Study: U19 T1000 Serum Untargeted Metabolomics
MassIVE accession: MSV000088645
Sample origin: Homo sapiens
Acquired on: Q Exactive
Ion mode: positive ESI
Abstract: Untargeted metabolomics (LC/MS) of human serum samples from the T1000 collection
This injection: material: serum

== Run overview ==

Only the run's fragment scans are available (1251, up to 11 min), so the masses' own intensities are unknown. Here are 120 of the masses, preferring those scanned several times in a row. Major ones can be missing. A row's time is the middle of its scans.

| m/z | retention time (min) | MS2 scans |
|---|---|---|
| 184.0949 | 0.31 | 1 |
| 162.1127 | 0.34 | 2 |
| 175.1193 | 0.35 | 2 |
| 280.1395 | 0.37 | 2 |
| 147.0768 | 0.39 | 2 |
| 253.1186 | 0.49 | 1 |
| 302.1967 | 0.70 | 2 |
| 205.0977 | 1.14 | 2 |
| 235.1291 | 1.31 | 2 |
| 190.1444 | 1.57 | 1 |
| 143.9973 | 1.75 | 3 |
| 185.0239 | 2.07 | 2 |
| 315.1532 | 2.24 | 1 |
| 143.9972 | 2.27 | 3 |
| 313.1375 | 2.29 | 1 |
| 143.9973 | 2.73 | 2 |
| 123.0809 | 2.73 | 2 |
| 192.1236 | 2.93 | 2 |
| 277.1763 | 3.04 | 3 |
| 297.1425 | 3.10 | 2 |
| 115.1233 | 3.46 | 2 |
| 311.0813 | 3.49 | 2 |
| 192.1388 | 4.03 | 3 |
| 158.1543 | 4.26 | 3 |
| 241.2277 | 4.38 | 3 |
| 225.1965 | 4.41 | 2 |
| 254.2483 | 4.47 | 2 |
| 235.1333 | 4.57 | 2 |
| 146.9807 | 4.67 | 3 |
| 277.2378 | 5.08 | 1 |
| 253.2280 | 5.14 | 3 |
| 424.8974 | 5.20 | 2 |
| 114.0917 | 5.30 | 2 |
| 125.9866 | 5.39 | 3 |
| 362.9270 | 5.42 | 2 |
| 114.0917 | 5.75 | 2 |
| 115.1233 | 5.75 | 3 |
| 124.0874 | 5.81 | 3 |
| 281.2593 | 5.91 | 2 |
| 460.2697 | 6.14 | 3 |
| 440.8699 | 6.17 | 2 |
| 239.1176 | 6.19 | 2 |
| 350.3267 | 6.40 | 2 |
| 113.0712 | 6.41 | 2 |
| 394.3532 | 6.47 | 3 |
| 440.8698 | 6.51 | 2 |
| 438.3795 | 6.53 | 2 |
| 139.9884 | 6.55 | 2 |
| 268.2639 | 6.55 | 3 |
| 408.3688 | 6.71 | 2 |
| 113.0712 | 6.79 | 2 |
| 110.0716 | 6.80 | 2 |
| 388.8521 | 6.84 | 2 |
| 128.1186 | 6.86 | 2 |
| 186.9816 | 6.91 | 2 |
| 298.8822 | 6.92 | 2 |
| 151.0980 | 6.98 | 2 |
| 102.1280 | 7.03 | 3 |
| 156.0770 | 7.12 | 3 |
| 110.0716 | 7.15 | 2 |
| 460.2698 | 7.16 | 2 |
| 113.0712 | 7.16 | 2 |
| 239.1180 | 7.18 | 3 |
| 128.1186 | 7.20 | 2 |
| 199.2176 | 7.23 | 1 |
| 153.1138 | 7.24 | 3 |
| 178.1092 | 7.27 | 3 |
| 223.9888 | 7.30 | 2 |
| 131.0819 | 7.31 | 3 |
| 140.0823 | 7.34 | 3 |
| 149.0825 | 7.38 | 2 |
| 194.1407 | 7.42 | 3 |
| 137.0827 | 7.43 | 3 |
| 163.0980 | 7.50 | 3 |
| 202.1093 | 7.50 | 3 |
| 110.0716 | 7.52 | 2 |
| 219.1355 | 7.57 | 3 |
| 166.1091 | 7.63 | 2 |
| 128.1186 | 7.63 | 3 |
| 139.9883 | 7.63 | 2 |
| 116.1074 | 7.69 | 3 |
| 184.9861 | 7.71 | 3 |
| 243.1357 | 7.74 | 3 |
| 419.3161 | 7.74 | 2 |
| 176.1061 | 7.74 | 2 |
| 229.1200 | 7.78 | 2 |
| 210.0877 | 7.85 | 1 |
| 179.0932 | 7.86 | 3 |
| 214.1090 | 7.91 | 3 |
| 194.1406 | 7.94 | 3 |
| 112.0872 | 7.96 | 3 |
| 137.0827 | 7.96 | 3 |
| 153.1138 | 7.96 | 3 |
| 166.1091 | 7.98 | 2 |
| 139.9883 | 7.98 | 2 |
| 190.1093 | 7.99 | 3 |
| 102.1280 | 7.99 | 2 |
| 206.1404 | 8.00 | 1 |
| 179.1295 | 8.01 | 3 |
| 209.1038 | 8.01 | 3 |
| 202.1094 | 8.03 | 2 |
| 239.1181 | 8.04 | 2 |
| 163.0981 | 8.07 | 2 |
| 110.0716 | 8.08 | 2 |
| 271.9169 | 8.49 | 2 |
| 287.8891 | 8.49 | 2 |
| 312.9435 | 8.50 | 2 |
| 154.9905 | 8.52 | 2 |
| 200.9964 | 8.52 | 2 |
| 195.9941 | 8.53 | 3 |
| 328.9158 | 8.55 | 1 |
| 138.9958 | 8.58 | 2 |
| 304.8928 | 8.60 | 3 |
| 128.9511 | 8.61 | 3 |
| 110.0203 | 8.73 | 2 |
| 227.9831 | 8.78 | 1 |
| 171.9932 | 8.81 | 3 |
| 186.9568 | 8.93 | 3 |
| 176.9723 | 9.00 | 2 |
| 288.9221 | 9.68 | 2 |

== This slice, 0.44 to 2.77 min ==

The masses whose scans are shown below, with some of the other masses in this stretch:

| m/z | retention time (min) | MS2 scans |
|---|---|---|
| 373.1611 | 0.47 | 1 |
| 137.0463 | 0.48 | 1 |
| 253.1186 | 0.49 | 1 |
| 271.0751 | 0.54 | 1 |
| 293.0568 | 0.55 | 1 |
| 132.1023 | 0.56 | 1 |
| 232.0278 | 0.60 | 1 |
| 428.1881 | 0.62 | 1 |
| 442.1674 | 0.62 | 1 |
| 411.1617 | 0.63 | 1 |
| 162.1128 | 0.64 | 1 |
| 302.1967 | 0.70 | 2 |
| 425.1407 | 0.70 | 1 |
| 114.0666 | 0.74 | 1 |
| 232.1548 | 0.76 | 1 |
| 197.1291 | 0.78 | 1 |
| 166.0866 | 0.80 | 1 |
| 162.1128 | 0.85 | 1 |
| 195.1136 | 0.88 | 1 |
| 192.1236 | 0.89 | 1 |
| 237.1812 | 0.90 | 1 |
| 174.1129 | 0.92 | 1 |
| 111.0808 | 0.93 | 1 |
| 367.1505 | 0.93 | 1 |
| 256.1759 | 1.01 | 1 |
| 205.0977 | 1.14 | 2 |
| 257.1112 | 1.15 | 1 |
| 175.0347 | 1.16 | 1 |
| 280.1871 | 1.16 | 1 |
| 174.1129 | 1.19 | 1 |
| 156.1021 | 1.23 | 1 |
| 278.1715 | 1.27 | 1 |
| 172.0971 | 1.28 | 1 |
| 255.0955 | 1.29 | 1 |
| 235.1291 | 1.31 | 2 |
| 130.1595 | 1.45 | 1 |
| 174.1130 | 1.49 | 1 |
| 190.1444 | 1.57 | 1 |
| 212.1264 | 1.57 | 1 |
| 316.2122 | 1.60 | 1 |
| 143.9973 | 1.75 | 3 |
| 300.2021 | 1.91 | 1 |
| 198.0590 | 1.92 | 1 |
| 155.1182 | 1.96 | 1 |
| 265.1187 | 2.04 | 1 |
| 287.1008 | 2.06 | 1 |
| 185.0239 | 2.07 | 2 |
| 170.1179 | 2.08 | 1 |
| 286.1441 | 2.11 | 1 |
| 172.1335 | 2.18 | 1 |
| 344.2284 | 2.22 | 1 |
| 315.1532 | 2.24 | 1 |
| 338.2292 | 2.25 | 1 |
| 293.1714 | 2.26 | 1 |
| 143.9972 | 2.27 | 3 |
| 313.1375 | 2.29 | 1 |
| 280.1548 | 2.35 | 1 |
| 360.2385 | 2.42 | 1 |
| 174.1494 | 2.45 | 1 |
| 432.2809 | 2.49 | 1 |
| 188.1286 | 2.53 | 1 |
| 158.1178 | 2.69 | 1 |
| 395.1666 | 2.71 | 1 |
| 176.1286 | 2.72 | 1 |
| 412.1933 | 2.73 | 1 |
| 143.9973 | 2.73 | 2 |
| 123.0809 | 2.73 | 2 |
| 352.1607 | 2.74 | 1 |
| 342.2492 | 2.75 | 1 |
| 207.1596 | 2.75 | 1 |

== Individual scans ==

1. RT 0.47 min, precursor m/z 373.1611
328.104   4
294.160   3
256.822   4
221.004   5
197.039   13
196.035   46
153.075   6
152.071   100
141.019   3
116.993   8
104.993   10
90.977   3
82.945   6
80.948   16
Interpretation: C16H25N2O8+; most likely C16H21NO8 as [M+NH4]+. No structure assigned. Confidence 0.90.
Annotated peaks:
  116.993 = C2HN2O4+
  152.071 = C8H10NO2+
  221.004 = C5H5N2O8+ loss of C11H20
Candidates for C16H21NO8 [M+NH4]+, with the chance of each:
  0.15 CCOC(=O)C1OC(Oc2ccc(NC(C)=O)cc2)C(O)C(O)C1O (in silico)
  0.07 CC(=O)Nc1ccc(OC2OC(COC(C)=O)C(O)C(O)C2O)cc1
  0.78 other

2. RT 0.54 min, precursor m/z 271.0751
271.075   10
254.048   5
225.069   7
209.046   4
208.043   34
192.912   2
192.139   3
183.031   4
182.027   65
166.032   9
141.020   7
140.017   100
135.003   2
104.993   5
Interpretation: Likely 3-(Cystein-S-yl)paracetamol, CC(=O)Nc1ccc(O)c(SCC(N)C(=O)O)c1 (C11H14N2O4S, [M+H]+). Confidence 0.76.
Annotated peaks:
  140.017 = C6H6NOS+ loss of C5H9NO3
  166.032 = C8H8NOS+ loss of C3H7NO3
  182.027 = C8H8NO2S+ from *Sc1cc(NC(C)=O)ccc1O
  208.043 = C10H10NO2S+ loss of CH5NO2
  225.069 = C10H13N2O2S+ loss of CH2O2
  254.048 = C11H12NO4S+ loss of NH3
  271.075 = C11H15N2O4S+ (precursor)
Candidates for C11H14N2O4S [M+H]+, with the chance of each:
  0.76 3-(Cystein-S-yl)paracetamol, CC(=O)Nc1ccc(O)c(SCC(N)C(=O)O)c1
  0.24 other

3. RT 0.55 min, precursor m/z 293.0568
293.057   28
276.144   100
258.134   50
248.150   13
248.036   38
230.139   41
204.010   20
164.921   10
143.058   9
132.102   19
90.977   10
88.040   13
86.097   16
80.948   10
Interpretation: Appears at about the same time as scan 2, and together they fit one molecule, C11H14N2O4S, as [M+H]+ there and [M+Na]+ here. So this ion is probably C11H14N2NaO4S+.

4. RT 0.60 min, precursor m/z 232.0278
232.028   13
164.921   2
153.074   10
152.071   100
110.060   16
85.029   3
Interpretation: Composition C8H10NO5S+; not identified further. Confidence 1.00.
Annotated peaks:
  110.060 = C6H8NO+ loss of C2H2O4S
  152.071 = C8H10NO2+ loss of SO3
  232.028 = C8H10NO5S+ (precursor)

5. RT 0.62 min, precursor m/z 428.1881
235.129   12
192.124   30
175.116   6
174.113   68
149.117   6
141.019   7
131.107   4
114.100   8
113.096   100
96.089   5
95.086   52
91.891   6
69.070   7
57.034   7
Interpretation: Ion formula probably C15H30N3O11+. This ion alone may not settle the call. Confidence 0.76.
Annotated peaks:
  57.034 = C3H5O+
  69.070 = C5H9+
  95.086 = C7H11+
  113.096 = C7H13O+
  131.107 = C7H15O2+
  141.019 = C6H5O4+
  149.117 = C7H17O3+
  174.113 = C8H16NO3+
  192.124 = C8H18NO4+
  235.129 = C9H19N2O5+ loss of C6H11NO6

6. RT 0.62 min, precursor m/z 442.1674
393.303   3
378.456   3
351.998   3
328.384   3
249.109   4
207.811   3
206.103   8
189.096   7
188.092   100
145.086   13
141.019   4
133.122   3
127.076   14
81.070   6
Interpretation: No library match. Candidate ion formulas, none certain: C15H28N3O12+ 0.55. Assuming C15H28N3O12+: fragment formulas: 206.103 C8H16NO5+, 188.092 C8H14NO4+, 145.086 C7H13O3+, 141.019 C6H5O4+, 127.076 C7H11O2+, 81.070 C6H9+.

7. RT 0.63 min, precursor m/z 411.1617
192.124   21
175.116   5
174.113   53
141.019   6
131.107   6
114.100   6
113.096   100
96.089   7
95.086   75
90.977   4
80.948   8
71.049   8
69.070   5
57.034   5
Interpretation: Ion formula probably C15H27N2O11+. Confidence 0.80.
Annotated peaks:
  57.034 = C3H5O+
  69.070 = C5H9+
  71.049 = C4H7O+
  95.086 = C7H11+
  113.096 = C7H13O+
  131.107 = C7H15O2+
  141.019 = C6H5O4+
  174.113 = C8H16NO3+
  192.124 = C8H18NO4+
Candidates for C15H26N2O11 [M+H]+, with the chance of each:
  0.35 CC(CC(C)(COC(N)=O)COC(N)=O)OC1OC(C(=O)O)C(O)C(O)C1O
  0.65 other

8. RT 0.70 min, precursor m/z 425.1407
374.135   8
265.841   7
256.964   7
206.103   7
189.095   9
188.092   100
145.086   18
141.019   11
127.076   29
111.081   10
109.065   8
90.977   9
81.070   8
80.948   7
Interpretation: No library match. Candidate ion formulas, none certain: C15H25N2O12+ 0.36. Low-mass fragments fit 145.086 C7H13O3+, 141.019 C6H5O4+, 127.076 C7H11O2+, 111.081 C7H11O+, 109.065 C7H9O+, 81.070 C6H9+.

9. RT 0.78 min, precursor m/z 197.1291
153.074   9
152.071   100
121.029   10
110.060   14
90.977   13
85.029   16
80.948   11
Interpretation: Composition C10H17N2O2+; not identified further. Confidence 0.97.
Annotated peaks:
  85.029 = C4H5O2+ loss of C6H12N2
  110.060 = C6H8NO+ loss of C4H9NO
  152.071 = C8H10NO2+ loss of C2H7N
Candidates for C10H13NO2 [M+NH4]+, with the chance of each:
  0.20 phenacetin, CCOc1ccc(NC(C)=O)cc1
  0.80 other

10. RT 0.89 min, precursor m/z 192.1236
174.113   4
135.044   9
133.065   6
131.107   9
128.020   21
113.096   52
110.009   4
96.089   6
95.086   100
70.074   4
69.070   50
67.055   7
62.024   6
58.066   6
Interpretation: Composition C8H18NO4+; not identified further. Confidence 1.00.
Annotated peaks:
  58.066 = C3H8N+ loss of C5H10O4
  62.024 = CH4NO2+ loss of C7H14O2
  67.055 = C5H7+
  69.070 = C5H9+ loss of C3H9NO4
  95.086 = C7H11+
  113.096 = C7H13O+ loss of CH5NO3
  131.107 = C7H15O2+ loss of CH3NO2

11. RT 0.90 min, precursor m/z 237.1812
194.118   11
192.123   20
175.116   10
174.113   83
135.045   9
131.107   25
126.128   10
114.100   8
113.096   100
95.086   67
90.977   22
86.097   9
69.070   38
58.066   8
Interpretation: Ion formula probably C10H25N2O4+. Confidence 0.75.
Annotated peaks:
  58.066 = C3H8N+ loss of C7H17NO4
  69.070 = C5H9+
  86.097 = C5H12N+ loss of C5H13NO4
  95.086 = C7H11+
  113.096 = C7H13O+
  126.128 = C8H16N+
  131.107 = C7H15O2+ loss of C3H10N2O2
  174.113 = C8H16NO3+
  192.123 = C8H18NO4+ loss of C2H7N

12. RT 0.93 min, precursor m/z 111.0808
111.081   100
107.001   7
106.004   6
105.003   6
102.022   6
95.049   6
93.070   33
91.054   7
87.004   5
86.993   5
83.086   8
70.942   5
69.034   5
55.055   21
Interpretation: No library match. Formula: undetermined. Neutral losses: H2O to 93.070, CO to 83.086, C3H6 to 69.034. Low-mass fragments fit 95.049 C6H7O+, 93.070 C7H9+, 83.086 C6H11+, 69.034 C4H5O+, 55.055 C4H7+.

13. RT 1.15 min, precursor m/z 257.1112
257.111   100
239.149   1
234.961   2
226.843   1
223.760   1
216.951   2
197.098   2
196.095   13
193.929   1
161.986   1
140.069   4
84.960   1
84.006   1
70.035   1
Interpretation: C9H18N2NaO5+; most likely C9H18N2O5 as [M+Na]+. No structure assigned. This ion alone may not settle the call. Confidence 0.87.
Annotated peaks:
  84.006 = CH3NNaO2+ loss of C8H15NO3
  140.069 = C5H11NNaO2+ loss of C4H7NO3
  196.095 = C8H15NNaO3+ loss of CH3NO2
  257.111 = C9H18N2NaO5+ (precursor)

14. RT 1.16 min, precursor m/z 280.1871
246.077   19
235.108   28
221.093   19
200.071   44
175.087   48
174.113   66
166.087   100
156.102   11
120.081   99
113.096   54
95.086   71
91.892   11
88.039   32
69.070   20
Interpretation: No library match. Formula: undetermined. Low-mass fragments fit 174.113 C8H16NO3+, 156.102 C8H14NO2+, 113.096 C7H13O+, 95.086 C7H11+, 88.039 C3H6NO2+, 69.070 C5H9+.

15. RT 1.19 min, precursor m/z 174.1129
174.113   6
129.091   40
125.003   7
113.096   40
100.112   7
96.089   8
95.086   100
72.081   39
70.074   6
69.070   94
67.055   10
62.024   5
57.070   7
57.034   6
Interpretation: Composition C8H16NO3+; not identified further. May be an in-source fragment. Confidence 1.00.
Annotated peaks:
  57.034 = C3H5O+ loss of C5H11NO2
  57.070 = C4H9+ loss of C4H7NO3
  62.024 = CH4NO2+ loss of C7H12O
  67.055 = C5H7+ loss of C3H9NO3
  69.070 = C5H9+ loss of C3H7NO3
  72.081 = C4H10N+ loss of C4H6O3
  95.086 = C7H11+ loss of CH5NO3
  100.112 = C6H14N+ loss of C2H2O3
  113.096 = C7H13O+ loss of CH3NO2
  129.091 = C7H13O2+ loss of CH3NO
  174.113 = C8H16NO3+ (precursor)

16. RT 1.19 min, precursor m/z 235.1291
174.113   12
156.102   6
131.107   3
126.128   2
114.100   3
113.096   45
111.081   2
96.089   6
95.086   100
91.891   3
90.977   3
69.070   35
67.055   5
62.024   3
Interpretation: C9H19N2O5+; most likely C9H18N2O5 as [M+H]+. No structure assigned. Confidence 0.94.
Annotated peaks:
  67.055 = C5H7+ loss of C4H12N2O5
  69.070 = C5H9+ loss of C4H10N2O5
  95.086 = C7H11+ loss of C2H8N2O5
  113.096 = C7H13O+ loss of C2H6N2O4
  156.102 = C8H14NO2+ loss of CH5NO3
  174.113 = C8H16NO3+ loss of CH3NO2
Candidates for C9H18N2O5 [M+H]+, with the chance of each:
  0.39 [2-(carbamoyloxymethyl)-4-hydroxy-2-methylpentyl] carbamate, CC(O)CC(C)(COC(N)=O)COC(N)=O
  0.03 [2-(carbamoyloxymethyl)-5-hydroxy-2-methylpentyl] carbamate, CC(CCCO)(COC(N)=O)COC(N)=O
  0.58 other

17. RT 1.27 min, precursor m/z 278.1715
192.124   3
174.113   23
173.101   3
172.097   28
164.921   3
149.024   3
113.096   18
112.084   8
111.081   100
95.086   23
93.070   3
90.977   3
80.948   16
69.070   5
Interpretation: Composition C11H24N3O5+; not identified further. This ion alone may not settle the call. Confidence 0.92.
Annotated peaks:
  69.070 = C5H9+
  95.086 = C7H11+ loss of C4H13N3O5
  111.081 = C7H11O+ loss of C4H13N3O4
  113.096 = C7H13O+ loss of C4H11N3O4
  172.097 = C8H14NO3+ loss of C3H10N2O2
  174.113 = C8H16NO3+ loss of C3H8N2O2

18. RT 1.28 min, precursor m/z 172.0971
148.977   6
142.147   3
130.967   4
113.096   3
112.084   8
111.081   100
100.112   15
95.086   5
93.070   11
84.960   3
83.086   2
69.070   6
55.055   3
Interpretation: C8H14NO3+; most likely C8H13NO3 as [M+H]+. No structure assigned. Confidence 0.85.
Annotated peaks:
  69.070 = C5H9+ loss of C3H5NO3
  93.070 = C7H9+ loss of CH5NO3
  95.086 = C7H11+ loss of CH3NO3
  100.112 = C6H14N+ loss of C2O3
  111.081 = C7H11O+ loss of CH3NO2

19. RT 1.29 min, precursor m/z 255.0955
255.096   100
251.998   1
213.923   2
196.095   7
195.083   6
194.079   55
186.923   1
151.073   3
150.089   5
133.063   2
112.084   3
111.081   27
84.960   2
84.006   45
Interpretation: C9H16N2NaO5+; most likely C9H16N2O5 as [M+Na]+. No structure assigned. Confidence 0.92.
Annotated peaks:
  84.006 = CH3NNaO2+ loss of C8H13NO3
  111.081 = C7H11O+ loss of C2H5N2NaO4
  150.089 = C7H13NNaO+ loss of C2H3NO4
  151.073 = C7H12NaO2+ loss of C2H4N2O3
  194.079 = C8H13NNaO3+ loss of CH3NO2
  196.095 = C8H15NNaO3+ loss of CHNO2
  255.096 = C9H16N2NaO5+ (precursor)

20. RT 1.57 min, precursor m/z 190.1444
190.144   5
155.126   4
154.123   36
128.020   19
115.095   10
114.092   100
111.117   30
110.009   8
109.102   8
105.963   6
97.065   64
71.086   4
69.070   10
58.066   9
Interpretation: C9H20NO3+; most likely C9H19NO3 as [M+H]+. No structure assigned. Confidence 0.94.
Annotated peaks:
  58.066 = C3H8N+ loss of C6H12O3
  69.070 = C5H9+ loss of C4H11NO3
  71.086 = C5H11+ loss of C4H9NO3
  97.065 = C6H9O+
  109.102 = C8H13+
  111.117 = C8H15+ loss of CH5NO3
  114.092 = C6H12NO+ loss of C3H8O2
  154.123 = C9H16NO+ loss of 2 H2O
  190.144 = C9H20NO3+ (precursor)

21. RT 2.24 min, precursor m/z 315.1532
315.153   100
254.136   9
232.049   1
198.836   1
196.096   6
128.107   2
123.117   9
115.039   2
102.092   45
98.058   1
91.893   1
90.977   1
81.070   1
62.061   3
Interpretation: Ion formula probably C12H24N2NaO6+. Confidence 0.65.
Annotated peaks:
  62.061 = C2H8NO+
  102.092 = C5H12NO+
  115.039 = C5H7O3+
  123.117 = C9H15+ loss of C3H9N2NaO6
  128.107 = C7H14NO+ loss of C5H10NNaO5
  196.096 = C8H15NNaO3+ loss of C4H9NO3
  254.136 = C11H21NNaO4+ loss of CH3NO2
  315.153 = C12H24N2NaO6+ (precursor)

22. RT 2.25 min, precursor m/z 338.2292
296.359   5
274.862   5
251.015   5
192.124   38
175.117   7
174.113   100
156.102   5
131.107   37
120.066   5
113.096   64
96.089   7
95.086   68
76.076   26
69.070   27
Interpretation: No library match. Candidate ion formulas, none certain: C14H32N3O6+ 0.42. Low-mass fragments fit 174.113 C8H16NO3+, 131.107 C7H15O2+, 120.066 C4H10NO3+, 113.096 C7H13O+, 95.086 C7H11+, 76.076 C3H10NO+, 69.070 C5H9+.

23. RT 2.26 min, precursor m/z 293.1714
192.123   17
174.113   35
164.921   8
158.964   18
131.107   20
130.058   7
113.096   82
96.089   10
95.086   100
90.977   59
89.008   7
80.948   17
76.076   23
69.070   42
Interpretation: Ion formula probably C12H25N2O6+. Confidence 0.51. Likely class: Carboxylic acids and derivatives.
Annotated peaks:
  69.070 = C5H9+
  76.076 = C3H10NO+
  95.086 = C7H11+ loss of C5H14N2O6
  113.096 = C7H13O+ loss of C5H12N2O5
  131.107 = C7H15O2+ loss of C5H10N2O4
  174.113 = C8H16NO3+ loss of C4H9NO3
  192.123 = C8H18NO4+ loss of C4H7NO2
Candidates for C12H24N2O6 [M+H]+, with the chance of each:
  0.19 CC(O)CC(C)(COC(N)=O)COC(=O)NC(C)CO (in silico)
  0.81 other

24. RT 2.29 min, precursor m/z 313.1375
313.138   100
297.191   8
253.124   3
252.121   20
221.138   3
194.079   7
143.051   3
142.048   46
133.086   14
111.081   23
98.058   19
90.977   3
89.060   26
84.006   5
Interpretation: Ion formula probably C12H22N2NaO6+. Confidence 0.61.
Annotated peaks:
  84.006 = CH3NNaO2+
  89.060 = C4H9O2+
  98.058 = C3H9NNaO+
  111.081 = C7H11O+
  133.086 = C6H13O3+ loss of C6H9N2NaO3
  142.048 = C4H9NNaO3+ loss of C8H13NO3
  194.079 = C8H13NNaO3+ loss of C4H9NO3
  252.121 = C11H19NNaO4+ loss of CH3NO2
  313.138 = C12H22N2NaO6+ (precursor)

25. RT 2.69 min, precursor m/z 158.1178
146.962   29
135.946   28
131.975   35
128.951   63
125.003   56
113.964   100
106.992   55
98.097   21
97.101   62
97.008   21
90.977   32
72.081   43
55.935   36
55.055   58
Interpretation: Composition C8H16NO2+; not identified further. This ion alone may not settle the call. Much of the strong signal is not assigned to this ion.

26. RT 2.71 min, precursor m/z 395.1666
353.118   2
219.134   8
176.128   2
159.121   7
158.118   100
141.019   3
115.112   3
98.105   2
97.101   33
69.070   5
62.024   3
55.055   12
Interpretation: [M+H]+ of C15H26N2O10; best candidate, uncertain: CCCC(C)(COC(N)=O)COC(=O)NC1OC(C(=O)O)C(O)C(O)C1O. Confidence 0.65.
Annotated peaks:
  55.055 = C4H7+
  69.070 = C5H9+
  97.101 = C7H13+
  158.118 = C8H16NO2+
  219.134 = C9H19N2O4+ loss of C6H8O6
Candidates for C15H26N2O10 [M+H]+, with the chance of each:
  0.65 CCCC(C)(COC(N)=O)COC(=O)NC1OC(C(=O)O)C(O)C(O)C1O
  0.35 other

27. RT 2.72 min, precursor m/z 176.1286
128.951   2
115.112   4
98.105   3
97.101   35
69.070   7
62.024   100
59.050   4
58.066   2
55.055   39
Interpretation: Composition C8H18NO3+; not identified further. Confidence 1.00.
Annotated peaks:
  55.055 = C4H7+ loss of C4H11NO3
  59.050 = C3H7O+ loss of C5H11NO2
  62.024 = CH4NO2+ loss of C7H14O
  69.070 = C5H9+ loss of C3H9NO3
  97.101 = C7H13+ loss of CH5NO3
  115.112 = C7H15O+ loss of CH3NO2

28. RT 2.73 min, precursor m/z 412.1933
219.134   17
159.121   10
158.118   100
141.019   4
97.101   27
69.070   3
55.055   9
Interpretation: Appears at about the same time as scan 26, and together they fit one molecule, C15H26N2O10, as [M+H]+ there and [M+NH4]+ here. [M+NH4]+ of C15H26N2O10; best candidate, uncertain: CCCC(C)(COC(N)=O)COC(=O)NC1OC(C(=O)O)C(O)C(O)C1O. Confidence 0.66.
Annotated peaks:
  55.055 = C4H7+
  97.101 = C7H13+
  158.118 = C8H16NO2+
  219.134 = C9H19N2O4+ loss of C6H11NO6
Candidates for C15H26N2O10 [M+NH4]+, with the chance of each:
  0.66 CCCC(C)(COC(N)=O)COC(=O)NC1OC(C(=O)O)C(O)C(O)C1O
  0.34 other

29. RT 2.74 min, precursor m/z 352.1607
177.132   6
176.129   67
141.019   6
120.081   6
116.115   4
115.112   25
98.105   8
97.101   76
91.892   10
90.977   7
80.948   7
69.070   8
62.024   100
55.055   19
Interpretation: C14H26NO9+; most likely C14H25NO9 as [M+H]+. No structure assigned. Confidence 0.97.
Annotated peaks:
  55.055 = C4H7+
  62.024 = CH4NO2+
  69.070 = C5H9+
  97.101 = C7H13+
  115.112 = C7H15O+
  120.081 = C8H10N+
  141.019 = C6H5O4+
  176.129 = C8H18NO3+ loss of C6H8O6

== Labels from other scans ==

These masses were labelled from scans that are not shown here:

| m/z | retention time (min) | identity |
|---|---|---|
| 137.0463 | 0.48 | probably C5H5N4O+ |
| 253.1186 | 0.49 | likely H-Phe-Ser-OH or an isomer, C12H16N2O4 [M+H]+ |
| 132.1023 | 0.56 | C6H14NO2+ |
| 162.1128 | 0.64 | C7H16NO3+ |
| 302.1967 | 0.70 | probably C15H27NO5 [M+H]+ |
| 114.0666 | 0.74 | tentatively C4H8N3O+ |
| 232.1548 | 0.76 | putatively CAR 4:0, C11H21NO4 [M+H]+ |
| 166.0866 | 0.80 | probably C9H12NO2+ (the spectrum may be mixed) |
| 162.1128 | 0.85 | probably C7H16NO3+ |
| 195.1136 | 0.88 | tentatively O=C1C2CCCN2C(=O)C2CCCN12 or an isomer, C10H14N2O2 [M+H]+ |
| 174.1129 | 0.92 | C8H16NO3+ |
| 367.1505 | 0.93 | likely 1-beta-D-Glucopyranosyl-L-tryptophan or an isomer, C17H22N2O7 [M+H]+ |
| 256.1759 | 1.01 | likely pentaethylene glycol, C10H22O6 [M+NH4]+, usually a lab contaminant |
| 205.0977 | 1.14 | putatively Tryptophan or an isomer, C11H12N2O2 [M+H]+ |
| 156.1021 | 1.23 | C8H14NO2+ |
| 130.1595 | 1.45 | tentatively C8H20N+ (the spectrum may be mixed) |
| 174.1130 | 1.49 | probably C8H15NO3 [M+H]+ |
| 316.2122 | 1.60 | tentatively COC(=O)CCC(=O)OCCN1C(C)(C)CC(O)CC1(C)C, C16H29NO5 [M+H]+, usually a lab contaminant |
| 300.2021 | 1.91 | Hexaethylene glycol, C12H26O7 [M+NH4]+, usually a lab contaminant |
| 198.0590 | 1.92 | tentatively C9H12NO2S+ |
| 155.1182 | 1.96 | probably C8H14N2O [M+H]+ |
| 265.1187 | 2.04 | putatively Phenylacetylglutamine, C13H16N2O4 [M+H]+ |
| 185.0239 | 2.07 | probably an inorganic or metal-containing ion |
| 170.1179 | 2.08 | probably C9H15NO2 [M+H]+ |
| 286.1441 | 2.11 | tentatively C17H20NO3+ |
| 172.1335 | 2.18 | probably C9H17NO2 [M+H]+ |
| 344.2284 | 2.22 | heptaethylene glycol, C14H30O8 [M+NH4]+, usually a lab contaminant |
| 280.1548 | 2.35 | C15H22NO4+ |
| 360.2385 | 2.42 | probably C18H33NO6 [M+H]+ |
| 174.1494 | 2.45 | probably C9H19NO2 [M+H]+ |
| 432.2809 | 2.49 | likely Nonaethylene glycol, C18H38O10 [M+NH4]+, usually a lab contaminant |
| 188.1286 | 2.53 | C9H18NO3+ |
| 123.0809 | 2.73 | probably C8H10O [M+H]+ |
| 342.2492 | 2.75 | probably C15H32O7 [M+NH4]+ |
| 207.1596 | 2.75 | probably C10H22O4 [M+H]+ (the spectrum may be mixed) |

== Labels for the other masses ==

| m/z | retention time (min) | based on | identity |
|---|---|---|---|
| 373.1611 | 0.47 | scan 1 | probably C16H21NO8 [M+NH4]+ |
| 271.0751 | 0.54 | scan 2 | likely 3-(Cystein-S-yl)paracetamol, C11H14N2O4S [M+H]+ |
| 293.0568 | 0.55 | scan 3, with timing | probably [M+Na]+ of the molecule that gives 271.0751 (likely 3-(Cystein-S-yl)paracetamol) |
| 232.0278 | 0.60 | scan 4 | C8H10NO5S+ |
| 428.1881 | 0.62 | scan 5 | tentatively C15H30N3O11+ |
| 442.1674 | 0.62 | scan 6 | no label |
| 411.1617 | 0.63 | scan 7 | tentatively C15H27N2O11+ |
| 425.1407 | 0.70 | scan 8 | no label |
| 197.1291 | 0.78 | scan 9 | C10H17N2O2+ |
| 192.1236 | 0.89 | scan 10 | C8H18NO4+ |
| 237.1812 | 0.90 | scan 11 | tentatively C10H25N2O4+ |
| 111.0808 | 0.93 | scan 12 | no label |
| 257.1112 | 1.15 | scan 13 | probably C9H18N2O5 [M+Na]+ |
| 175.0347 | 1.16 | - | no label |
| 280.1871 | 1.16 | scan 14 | no label |
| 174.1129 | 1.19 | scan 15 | C8H16NO3+ |
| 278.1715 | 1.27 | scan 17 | probably C11H24N3O5+ |
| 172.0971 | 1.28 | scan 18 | probably C8H13NO3 [M+H]+ |
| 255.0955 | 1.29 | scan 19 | probably C9H16N2O5 [M+Na]+ |
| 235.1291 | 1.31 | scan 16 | probably C9H18N2O5 [M+H]+ |
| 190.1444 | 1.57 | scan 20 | probably C9H19NO3 [M+H]+ |
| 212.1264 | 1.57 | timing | probably [M+Na]+ of the molecule that gives 190.1444 (C9H19NO3) |
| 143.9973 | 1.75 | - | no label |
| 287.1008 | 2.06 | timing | probably [M+Na]+ of the molecule that gives 265.1187 (putatively Phenylacetylglutamine) |
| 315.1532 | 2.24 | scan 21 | tentatively C12H24N2NaO6+ |
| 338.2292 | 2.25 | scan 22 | no label |
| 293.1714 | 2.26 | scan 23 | tentatively C12H25N2O6+ |
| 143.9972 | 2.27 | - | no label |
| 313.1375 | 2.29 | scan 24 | tentatively C12H22N2NaO6+ |
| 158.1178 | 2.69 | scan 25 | probably C8H16NO2+ (the spectrum may be mixed) |
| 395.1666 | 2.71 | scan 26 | tentatively CCCC(C)(COC(N)=O)COC(=O)NC1OC(C(=O)O)C(O)C(O)C1O, C15H26N2O10 [M+H]+ |
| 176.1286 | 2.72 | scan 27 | C8H18NO3+ |
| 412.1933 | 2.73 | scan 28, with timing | probably [M+NH4]+ of the molecule that gives 395.1666 (C15H26N2O10) |
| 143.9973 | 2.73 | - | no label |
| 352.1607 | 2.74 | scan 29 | probably C14H25NO9 [M+H]+ |

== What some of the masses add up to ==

- At 0.54 min, 2 masses probably come from one molecule, likely 3-(Cystein-S-yl)paracetamol (C11H14N2O4S): 271.0751 [M+H]+ and 293.0568 [M+Na]+.
- At 1.57 min, 2 masses probably come from one molecule, C9H19NO3: 190.1444 [M+H]+ and 212.1264 [M+Na]+.
- At 2.04 min, 2 masses probably come from one molecule, putatively Phenylacetylglutamine (C13H16N2O4): 265.1187 [M+H]+ and 287.1008 [M+Na]+.
- At 2.71 min, 2 masses probably come from one molecule, tentatively CCCC(C)(COC(N)=O)COC(=O)NC1OC(C(=O)O)C(O)C(O)C1O (C15H26N2O10): 395.1666 [M+H]+ and 412.1933 [M+NH4]+.